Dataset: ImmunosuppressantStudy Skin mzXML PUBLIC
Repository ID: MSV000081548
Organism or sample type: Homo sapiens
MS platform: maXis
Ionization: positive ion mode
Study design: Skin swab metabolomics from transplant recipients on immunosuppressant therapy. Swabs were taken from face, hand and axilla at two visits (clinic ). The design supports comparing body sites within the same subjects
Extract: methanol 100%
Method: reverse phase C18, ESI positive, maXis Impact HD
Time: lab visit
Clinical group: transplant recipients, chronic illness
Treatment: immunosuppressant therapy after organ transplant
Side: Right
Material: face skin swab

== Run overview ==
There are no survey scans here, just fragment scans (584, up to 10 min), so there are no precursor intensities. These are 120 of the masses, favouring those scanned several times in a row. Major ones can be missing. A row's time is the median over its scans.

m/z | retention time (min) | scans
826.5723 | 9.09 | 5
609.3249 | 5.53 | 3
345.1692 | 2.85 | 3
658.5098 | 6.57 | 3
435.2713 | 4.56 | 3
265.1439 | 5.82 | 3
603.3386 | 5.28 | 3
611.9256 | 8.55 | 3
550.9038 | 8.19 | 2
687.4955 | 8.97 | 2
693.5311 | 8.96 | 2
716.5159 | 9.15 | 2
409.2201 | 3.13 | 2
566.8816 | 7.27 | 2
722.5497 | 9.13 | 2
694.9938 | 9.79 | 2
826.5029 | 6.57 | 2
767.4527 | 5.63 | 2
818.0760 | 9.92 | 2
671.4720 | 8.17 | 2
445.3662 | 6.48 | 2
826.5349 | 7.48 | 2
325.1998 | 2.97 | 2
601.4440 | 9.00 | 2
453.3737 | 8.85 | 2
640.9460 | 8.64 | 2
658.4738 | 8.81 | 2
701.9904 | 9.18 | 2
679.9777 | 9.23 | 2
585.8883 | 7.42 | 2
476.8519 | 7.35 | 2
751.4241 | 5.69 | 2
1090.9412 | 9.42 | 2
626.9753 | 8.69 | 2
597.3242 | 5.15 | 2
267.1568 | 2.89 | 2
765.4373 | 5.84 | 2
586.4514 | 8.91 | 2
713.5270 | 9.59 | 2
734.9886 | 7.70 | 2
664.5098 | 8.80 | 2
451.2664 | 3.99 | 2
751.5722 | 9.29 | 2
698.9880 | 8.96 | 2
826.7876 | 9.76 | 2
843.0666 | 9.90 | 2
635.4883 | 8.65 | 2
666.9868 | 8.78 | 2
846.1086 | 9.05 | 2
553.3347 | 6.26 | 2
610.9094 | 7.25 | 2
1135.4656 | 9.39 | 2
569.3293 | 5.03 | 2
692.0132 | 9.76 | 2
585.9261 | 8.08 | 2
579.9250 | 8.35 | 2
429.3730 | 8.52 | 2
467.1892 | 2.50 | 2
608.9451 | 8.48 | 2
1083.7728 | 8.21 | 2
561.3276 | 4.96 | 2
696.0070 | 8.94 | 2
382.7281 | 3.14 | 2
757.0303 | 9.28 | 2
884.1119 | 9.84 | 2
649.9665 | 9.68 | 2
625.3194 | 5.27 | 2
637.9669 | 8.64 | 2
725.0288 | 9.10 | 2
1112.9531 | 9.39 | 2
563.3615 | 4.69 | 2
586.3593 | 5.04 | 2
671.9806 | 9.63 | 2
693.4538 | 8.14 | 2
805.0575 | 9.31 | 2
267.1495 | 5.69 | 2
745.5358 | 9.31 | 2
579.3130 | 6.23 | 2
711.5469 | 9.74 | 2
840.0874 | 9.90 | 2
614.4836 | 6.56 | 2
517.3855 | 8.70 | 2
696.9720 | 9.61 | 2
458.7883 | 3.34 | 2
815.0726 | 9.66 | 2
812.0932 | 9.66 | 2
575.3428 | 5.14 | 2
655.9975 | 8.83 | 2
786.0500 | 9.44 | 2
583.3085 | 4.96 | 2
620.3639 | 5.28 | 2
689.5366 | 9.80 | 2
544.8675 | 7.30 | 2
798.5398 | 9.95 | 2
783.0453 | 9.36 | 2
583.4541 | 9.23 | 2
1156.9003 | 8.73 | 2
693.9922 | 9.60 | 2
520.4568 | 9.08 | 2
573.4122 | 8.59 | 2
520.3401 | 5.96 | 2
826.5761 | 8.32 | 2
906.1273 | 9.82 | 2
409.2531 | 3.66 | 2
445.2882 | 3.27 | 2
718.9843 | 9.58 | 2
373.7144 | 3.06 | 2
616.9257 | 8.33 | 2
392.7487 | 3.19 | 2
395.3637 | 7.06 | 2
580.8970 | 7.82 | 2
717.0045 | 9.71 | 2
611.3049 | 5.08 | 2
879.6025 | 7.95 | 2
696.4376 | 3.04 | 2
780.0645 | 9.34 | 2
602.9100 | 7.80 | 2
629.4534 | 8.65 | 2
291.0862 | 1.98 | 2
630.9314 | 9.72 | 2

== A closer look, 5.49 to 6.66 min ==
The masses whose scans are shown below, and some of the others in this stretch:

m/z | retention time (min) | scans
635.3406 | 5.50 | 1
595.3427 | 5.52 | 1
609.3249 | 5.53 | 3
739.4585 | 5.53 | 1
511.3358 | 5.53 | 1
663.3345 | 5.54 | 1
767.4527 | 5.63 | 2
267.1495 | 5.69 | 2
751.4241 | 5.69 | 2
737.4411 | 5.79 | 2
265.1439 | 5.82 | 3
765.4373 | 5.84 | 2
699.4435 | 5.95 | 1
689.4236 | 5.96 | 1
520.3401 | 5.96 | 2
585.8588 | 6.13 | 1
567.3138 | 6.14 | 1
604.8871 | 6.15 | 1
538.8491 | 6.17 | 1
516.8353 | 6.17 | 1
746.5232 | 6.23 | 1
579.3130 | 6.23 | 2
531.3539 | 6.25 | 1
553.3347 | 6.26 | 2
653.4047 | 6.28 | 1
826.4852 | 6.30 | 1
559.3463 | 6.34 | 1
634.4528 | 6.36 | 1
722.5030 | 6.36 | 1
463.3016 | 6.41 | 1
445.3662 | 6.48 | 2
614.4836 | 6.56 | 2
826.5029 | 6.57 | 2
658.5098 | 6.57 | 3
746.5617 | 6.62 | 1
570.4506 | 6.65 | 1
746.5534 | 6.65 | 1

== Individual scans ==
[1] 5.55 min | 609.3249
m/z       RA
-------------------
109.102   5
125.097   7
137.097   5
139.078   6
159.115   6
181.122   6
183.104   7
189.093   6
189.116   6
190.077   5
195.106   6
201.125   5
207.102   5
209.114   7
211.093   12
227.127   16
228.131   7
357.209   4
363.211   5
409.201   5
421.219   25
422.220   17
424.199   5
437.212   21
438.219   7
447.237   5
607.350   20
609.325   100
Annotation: Ion formula probably C30H50NaO11+. This ion alone may not settle the call.

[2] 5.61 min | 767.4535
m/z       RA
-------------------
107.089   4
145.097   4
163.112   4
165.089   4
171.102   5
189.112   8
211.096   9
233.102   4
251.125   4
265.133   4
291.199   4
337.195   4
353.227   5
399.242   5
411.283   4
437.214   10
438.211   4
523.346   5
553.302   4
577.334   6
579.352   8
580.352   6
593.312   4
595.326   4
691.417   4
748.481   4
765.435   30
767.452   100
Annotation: Ion formula probably C39H68NaO13+. This ion alone may not settle the call.
Fragment ions:
767.452 C39H68NaO13+ precursor
593.312 C26H50NaO13+
577.334 C30H50NaO9+
553.302 C29H45O10+
523.346 C26H51O10+
437.214 C21H34NaO8+
353.227 C27H29+
251.125 C12H20NaO4+
233.102 C10H17O6+
211.096 C11H15O4+
189.112 C9H17O4+
171.102 C9H15O3+
165.089 C8H14NaO2+
163.112 C11H15O+

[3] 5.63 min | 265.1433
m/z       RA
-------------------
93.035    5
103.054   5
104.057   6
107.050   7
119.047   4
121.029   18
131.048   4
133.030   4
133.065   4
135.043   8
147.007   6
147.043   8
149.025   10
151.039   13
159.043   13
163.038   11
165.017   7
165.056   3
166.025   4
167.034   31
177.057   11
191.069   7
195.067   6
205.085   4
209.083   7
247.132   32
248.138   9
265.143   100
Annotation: Tentatively 2-hydroxy-5-octanoylbenzoic acid, CCCCCCCC(=O)c1ccc(O)c(C(=O)O)c1 or a related isomer (C15H20O4, [M+H]+). Class: Organooxygen compounds.
Possible structures for C15H20O4 [M+H]+ (probability):
2-hydroxy-5-octanoylbenzoic acid, CCCCCCCC(=O)c1ccc(O)c(C(=O)O)c1 (0.31)
2-hydroxy-3-octanoylbenzoic acid, CCCCCCCC(=O)c1cccc(C(=O)O)c1O (0.07)
CCCCCCCC(=O)c1cc(C(=O)O)ccc1O (in silico) (0.04)
other (0.58)
Fragment ions:
265.143 C15H21O4+ precursor
247.132 C15H19O3+ (H2O lost)
205.085 C12H13O3+ (C3H8O lost)
195.067 C10H11O4+ (C5H10 lost)
191.069 C11H11O3+ (C4H10O lost)
167.034 C8H7O4+ (C7H14 lost)
165.056 C9H9O3+
165.017 C8H5O4+
151.039 C8H7O3+
147.043 C9H7O2+
133.065 C9H9O+
131.048 C9H7O+
121.029 C7H5O2+
107.050 C7H7O+
103.054 C8H7+

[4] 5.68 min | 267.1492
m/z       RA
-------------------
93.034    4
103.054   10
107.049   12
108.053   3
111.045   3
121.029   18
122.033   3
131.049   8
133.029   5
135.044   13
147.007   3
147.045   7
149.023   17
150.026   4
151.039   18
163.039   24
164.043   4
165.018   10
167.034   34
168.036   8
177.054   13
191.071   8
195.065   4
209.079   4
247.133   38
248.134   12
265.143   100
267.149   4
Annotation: Reads as calcium adduct ion (CaC13H25NO2+).

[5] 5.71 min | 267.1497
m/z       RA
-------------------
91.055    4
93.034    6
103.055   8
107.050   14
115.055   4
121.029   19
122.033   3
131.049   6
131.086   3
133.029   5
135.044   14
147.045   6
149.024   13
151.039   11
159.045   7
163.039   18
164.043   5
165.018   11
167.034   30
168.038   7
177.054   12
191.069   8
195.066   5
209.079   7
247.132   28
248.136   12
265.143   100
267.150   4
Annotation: Reads as calcium adduct ion (CaC13H25NO2+).

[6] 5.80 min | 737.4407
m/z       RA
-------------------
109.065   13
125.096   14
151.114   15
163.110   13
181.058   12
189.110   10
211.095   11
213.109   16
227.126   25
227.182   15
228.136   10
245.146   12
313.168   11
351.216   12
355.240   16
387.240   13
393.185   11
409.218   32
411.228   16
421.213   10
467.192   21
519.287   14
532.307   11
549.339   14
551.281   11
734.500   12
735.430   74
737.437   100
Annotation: C41H54FN10O2+ fits the precursor's mass; [M+H]+ of C41H53FN10O2. Structure not assigned.
Fragment ions:
737.437 C41H54FN10O2+ precursor
467.192 C25H23N8O2+
409.218 C29H29O2+
228.136 C8H15FN7+
227.182 C14H24FO+
227.126 C8H15N6O2+
213.109 C7H13N6O2+
211.095 C7H11N6O2+
151.114 C7H16FO2+
125.096 C8H13O+

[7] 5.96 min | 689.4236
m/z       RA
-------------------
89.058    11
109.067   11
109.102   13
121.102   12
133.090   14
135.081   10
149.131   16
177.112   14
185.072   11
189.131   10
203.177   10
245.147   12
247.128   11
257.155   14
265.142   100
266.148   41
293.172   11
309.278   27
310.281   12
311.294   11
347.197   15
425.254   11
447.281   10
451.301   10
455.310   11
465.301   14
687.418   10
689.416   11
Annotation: Low-mass fragments fit 121.102 C9H13+, 109.102 C8H13+.

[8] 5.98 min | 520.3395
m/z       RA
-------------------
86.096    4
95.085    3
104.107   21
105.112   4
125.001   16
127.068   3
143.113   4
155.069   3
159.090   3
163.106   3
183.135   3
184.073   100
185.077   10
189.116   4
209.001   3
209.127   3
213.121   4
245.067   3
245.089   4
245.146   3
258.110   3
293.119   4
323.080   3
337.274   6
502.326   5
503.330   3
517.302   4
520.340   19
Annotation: lysophosphatidylcholine; LPC 18:2; C26H50NO7P; [M+H]+.
Fragment ions:
520.340 C26H51NO7P+ precursor
337.274 C21H37O3+
184.073 C5H15NO4P+
104.107 C5H14NO+
86.096 C5H12N+

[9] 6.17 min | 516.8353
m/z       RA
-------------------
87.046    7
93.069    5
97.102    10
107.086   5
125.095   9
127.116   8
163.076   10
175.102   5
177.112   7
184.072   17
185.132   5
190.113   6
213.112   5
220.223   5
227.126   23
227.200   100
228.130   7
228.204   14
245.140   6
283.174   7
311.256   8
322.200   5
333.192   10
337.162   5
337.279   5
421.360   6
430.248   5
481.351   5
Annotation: Low-mass fragments fit 97.102 C7H13+, 93.069 C7H9+.

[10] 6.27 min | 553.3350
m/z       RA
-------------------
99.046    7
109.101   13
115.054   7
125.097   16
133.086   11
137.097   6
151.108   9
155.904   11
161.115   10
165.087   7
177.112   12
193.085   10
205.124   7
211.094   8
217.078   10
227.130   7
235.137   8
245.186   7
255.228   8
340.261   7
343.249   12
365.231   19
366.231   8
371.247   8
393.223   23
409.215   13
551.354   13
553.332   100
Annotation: Ion formula probably C28H50NaO9+.
Fragment ions:
553.332 C28H50NaO9+ precursor
393.223 C20H34NaO6+
343.249 C19H35O5+
245.186 C15H26NaO+
211.094 C9H16NaO4+
205.124 C13H17O2+
193.085 C9H14NaO3+
137.097 C9H13O+
125.097 C8H13O+
115.054 C9H7+
109.101 C8H13+

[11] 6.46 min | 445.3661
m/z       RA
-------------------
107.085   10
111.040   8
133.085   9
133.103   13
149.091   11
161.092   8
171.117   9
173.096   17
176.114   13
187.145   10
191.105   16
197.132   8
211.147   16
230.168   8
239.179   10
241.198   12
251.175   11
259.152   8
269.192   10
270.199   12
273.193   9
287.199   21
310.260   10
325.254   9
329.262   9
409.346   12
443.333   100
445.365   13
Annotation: Ion formula probably C29H49O3+. This scan alone may not settle the call. Much of the strong signal is not assigned to this ion.

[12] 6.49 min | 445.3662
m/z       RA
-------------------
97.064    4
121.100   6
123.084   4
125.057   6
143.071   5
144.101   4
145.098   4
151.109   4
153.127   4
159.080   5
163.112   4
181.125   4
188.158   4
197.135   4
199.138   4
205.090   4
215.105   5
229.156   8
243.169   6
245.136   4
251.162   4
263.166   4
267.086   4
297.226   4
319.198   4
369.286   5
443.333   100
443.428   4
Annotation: Ion formula probably C29H49O3+. This scan alone may not settle the call. Much of the strong signal is not assigned to this ion.

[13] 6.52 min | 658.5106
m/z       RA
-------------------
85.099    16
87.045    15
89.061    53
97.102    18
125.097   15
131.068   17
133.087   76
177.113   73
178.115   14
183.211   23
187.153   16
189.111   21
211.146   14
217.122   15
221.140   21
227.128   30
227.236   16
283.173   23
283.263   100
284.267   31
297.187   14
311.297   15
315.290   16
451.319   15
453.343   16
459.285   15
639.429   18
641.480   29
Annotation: Ion formula probably C33H72NO11+.

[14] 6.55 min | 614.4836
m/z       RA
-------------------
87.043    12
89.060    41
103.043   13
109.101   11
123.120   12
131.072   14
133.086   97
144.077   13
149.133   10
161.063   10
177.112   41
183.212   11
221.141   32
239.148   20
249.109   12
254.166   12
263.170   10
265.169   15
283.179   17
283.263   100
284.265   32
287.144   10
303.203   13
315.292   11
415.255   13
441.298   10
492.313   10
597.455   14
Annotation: Ion formula probably C31H68NO10+. Class: Organooxygen compounds.
Fragment ions:
597.455 C31H65O10+ (NH3 lost)
415.255 C18H39O10+
315.292 C22H37N+•
283.179 C15H25NO4+•
265.169 C15H23NO3+•
254.166 C18H22O+•
239.148 C10H23O6+
221.141 C13H19NO2+•
149.133 C11H17+
109.101 C8H13+
89.060 C4H9O2+
87.043 C4H7O2+

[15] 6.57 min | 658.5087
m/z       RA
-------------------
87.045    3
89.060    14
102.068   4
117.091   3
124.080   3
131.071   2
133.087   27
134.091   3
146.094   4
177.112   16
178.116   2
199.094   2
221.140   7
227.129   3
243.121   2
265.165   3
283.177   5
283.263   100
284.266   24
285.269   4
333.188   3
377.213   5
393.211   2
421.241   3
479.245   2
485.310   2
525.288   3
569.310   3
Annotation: C33H72NO11+; most likely C33H68O11 as [M+NH4]+. No structure assigned. Class: Organooxygen compounds.
Possible structures for C33H68O11 [M+NH4]+ (probability):
C13-Alcohol-10-ethoxylate, CCCCCCCCCCCCCOCCOCCOCCOCCOCCOCCOCCOCCOCCOCCO (0.49)
CC(C)CCCCCCCCCCOCCOCCOCCOCCOCCOCCOCCOCCOCCOCCO (0.06)
other (0.45)
Fragment ions:
283.177 C12H27O7+
221.140 C10H21O5+
89.060 C4H9O2+

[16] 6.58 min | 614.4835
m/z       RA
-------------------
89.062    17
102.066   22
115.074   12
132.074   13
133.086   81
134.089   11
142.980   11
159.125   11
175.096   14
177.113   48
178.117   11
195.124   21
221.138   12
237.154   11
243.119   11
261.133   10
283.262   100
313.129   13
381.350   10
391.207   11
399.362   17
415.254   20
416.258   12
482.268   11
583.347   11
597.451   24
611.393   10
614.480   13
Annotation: Ion formula probably C31H68NO10+. Class: Organooxygen compounds.
Possible structures for C31H64O10 [M+NH4]+ (probability):
CCCCCCCCCCCCCOCCOCCOCCOCCOCCOCCOCCOCCOCCO (0.22)
CC(C)CCCCCCCCCCOCCOCCOCCOCCOCCOCCOCCOCCOCCO (0.05)
CCCCCCCOCCOCCOCCOCCOCCOCCOCCOCCOCCOCCCCCC (0.04)
other (0.69)
Fragment ions:
614.480 C31H68NO10+ precursor
415.254 C18H39O10+
261.133 C12H21O6+
221.138 C10H21O5+
195.124 C8H19O5+
175.096 C8H15O4+

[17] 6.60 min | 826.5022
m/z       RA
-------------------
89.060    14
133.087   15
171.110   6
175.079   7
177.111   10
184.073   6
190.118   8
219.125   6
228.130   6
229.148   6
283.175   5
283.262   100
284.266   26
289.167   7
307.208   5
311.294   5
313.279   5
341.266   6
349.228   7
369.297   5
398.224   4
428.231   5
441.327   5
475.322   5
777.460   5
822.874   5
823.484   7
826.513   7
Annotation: Low-mass fragments fit 89.060 C4H9O2+.

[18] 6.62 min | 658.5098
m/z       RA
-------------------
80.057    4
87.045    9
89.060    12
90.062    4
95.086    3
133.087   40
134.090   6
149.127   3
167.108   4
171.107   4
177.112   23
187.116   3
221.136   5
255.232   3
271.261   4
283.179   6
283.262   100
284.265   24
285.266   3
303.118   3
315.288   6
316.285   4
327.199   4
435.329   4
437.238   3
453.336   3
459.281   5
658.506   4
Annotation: Tentatively C13-Alcohol-10-ethoxylate, CCCCCCCCCCCCCOCCOCCOCCOCCOCCOCCOCCOCCOCCOCCO or a related isomer (C33H68O11, [M+NH4]+). Class: Organooxygen compounds.
Possible structures for C33H68O11 [M+NH4]+ (probability):
C13-Alcohol-10-ethoxylate, CCCCCCCCCCCCCOCCOCCOCCOCCOCCOCCOCCOCCOCCOCCO (0.36)
CC(C)CCCCCCCCCCOCCOCCOCCOCCOCCOCCOCCOCCOCCOCCO (0.05)
CCCCCCCCCCCC(C)OCCOCCOCCOCCOCCOCCOCCOCCOCCOCCO (0.04)
other (0.55)
Fragment ions:
658.506 C33H72NO11+ precursor
459.281 C20H43O11+
316.285 C18H38NO3+
315.288 C19H39O3+
89.060 C4H9O2+
87.045 C4H7O2+

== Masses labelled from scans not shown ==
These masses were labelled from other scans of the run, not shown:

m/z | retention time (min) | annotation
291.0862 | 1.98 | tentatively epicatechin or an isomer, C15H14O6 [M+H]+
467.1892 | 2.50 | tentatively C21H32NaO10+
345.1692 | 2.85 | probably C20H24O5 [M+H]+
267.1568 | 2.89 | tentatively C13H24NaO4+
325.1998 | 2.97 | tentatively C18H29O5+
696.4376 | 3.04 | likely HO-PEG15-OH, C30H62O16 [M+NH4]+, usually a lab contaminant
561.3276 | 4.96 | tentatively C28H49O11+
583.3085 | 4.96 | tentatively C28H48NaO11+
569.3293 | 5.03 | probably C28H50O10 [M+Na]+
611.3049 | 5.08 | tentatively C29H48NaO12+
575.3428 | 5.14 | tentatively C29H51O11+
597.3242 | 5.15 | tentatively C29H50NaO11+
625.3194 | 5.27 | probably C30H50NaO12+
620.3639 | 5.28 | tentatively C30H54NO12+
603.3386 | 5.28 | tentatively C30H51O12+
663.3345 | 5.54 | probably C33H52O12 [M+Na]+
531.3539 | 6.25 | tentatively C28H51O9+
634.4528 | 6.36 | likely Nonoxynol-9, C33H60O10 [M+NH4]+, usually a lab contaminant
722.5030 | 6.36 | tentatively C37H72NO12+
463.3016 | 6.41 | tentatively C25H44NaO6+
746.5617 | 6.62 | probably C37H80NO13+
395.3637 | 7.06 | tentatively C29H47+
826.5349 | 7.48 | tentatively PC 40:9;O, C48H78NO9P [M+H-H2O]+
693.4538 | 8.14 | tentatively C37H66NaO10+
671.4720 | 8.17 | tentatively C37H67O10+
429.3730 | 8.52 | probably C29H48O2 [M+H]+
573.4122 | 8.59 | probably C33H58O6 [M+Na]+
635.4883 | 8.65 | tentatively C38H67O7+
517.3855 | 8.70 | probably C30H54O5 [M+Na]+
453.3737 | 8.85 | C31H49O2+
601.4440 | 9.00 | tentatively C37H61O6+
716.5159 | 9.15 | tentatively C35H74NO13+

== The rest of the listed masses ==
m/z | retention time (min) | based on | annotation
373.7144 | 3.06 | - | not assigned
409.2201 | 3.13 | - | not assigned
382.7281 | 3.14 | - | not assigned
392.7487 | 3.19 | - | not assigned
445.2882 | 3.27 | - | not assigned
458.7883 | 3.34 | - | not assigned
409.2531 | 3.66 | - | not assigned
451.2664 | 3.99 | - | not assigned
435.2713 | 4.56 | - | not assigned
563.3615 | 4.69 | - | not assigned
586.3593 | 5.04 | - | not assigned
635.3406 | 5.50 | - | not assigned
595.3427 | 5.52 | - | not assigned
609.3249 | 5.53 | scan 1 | tentatively C30H50NaO11+
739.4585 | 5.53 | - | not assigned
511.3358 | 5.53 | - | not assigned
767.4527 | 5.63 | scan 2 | tentatively C39H68NaO13+
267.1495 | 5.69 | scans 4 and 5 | probably a calcium adduct ion
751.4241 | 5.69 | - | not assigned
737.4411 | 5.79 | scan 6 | probably C41H53FN10O2 [M+H]+
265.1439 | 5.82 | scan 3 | tentatively 2-hydroxy-5-octanoylbenzoic acid or an isomer, C15H20O4 [M+H]+
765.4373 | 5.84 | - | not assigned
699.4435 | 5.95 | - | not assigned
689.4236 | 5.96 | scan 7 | not assigned
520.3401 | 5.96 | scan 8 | LPC 18:2, C26H50NO7P [M+H]+
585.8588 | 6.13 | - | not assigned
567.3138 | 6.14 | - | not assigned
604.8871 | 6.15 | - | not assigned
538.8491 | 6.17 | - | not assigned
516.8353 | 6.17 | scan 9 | not assigned
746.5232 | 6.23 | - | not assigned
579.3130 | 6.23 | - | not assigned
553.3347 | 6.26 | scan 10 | tentatively C28H50NaO9+
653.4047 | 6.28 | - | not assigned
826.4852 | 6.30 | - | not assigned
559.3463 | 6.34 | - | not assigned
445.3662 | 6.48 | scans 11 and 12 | tentatively C29H49O3+ (the spectrum may be mixed)
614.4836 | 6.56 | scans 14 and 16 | tentatively C31H68NO10+
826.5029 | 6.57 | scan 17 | not assigned
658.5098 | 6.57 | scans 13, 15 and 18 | tentatively C13-Alcohol-10-ethoxylate or an isomer, C33H68O11 [M+NH4]+, usually a lab contaminant
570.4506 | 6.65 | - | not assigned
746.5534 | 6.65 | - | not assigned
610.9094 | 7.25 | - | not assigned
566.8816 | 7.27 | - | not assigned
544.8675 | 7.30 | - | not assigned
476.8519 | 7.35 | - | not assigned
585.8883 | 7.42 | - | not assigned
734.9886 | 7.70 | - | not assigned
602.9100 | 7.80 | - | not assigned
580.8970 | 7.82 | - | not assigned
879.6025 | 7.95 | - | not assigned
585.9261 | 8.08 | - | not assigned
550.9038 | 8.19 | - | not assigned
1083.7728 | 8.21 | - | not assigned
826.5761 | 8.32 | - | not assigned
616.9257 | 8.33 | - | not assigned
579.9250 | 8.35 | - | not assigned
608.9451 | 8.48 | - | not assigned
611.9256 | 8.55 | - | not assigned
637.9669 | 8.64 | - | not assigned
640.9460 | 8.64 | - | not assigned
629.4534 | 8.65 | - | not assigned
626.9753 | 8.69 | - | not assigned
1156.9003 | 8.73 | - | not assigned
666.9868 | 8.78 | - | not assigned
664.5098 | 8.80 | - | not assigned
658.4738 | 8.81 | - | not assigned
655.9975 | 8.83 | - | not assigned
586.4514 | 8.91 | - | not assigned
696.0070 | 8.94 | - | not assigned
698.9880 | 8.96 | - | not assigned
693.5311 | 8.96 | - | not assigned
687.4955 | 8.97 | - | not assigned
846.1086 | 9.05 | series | likely a PEG-type polymer or detergent, in a series with steps of C2H4O
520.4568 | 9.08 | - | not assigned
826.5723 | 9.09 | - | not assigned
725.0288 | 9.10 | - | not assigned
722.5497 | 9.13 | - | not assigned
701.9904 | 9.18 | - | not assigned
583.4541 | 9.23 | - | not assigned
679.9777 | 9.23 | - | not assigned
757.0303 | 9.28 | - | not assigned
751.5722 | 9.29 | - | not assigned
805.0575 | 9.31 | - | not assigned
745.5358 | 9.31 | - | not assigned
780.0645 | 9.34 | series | likely a PEG-type polymer or detergent, in a series with steps of C2H4O
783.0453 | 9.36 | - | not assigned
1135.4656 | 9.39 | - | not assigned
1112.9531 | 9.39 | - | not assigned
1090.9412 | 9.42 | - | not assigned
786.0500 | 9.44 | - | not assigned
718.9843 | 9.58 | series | likely a PEG-type polymer or detergent, in a series with steps of C2H4O
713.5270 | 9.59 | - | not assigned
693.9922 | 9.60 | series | likely a PEG-type polymer or detergent, in a series with steps of C2H4O
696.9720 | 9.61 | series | likely a PEG-type polymer or detergent, in a series with steps of C2H4O
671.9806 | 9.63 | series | likely a PEG-type polymer or detergent, in a series with steps of C2H4O
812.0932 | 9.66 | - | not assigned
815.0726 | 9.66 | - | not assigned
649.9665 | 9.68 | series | likely a PEG-type polymer or detergent, in a series with steps of C2H4O
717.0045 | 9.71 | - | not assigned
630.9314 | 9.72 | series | likely a PEG-type polymer or detergent, in a series with steps of C2H4O
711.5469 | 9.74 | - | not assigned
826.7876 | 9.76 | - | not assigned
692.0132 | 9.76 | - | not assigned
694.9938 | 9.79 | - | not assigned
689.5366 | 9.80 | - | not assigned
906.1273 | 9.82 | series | likely a PEG-type polymer or detergent, in a series with steps of C2H4O
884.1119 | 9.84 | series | likely a PEG-type polymer or detergent, in a series with steps of C2H4O
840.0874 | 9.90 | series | likely a PEG-type polymer or detergent, in a series with steps of C2H4O
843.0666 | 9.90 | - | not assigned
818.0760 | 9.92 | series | likely a PEG-type polymer or detergent, in a series with steps of C2H4O
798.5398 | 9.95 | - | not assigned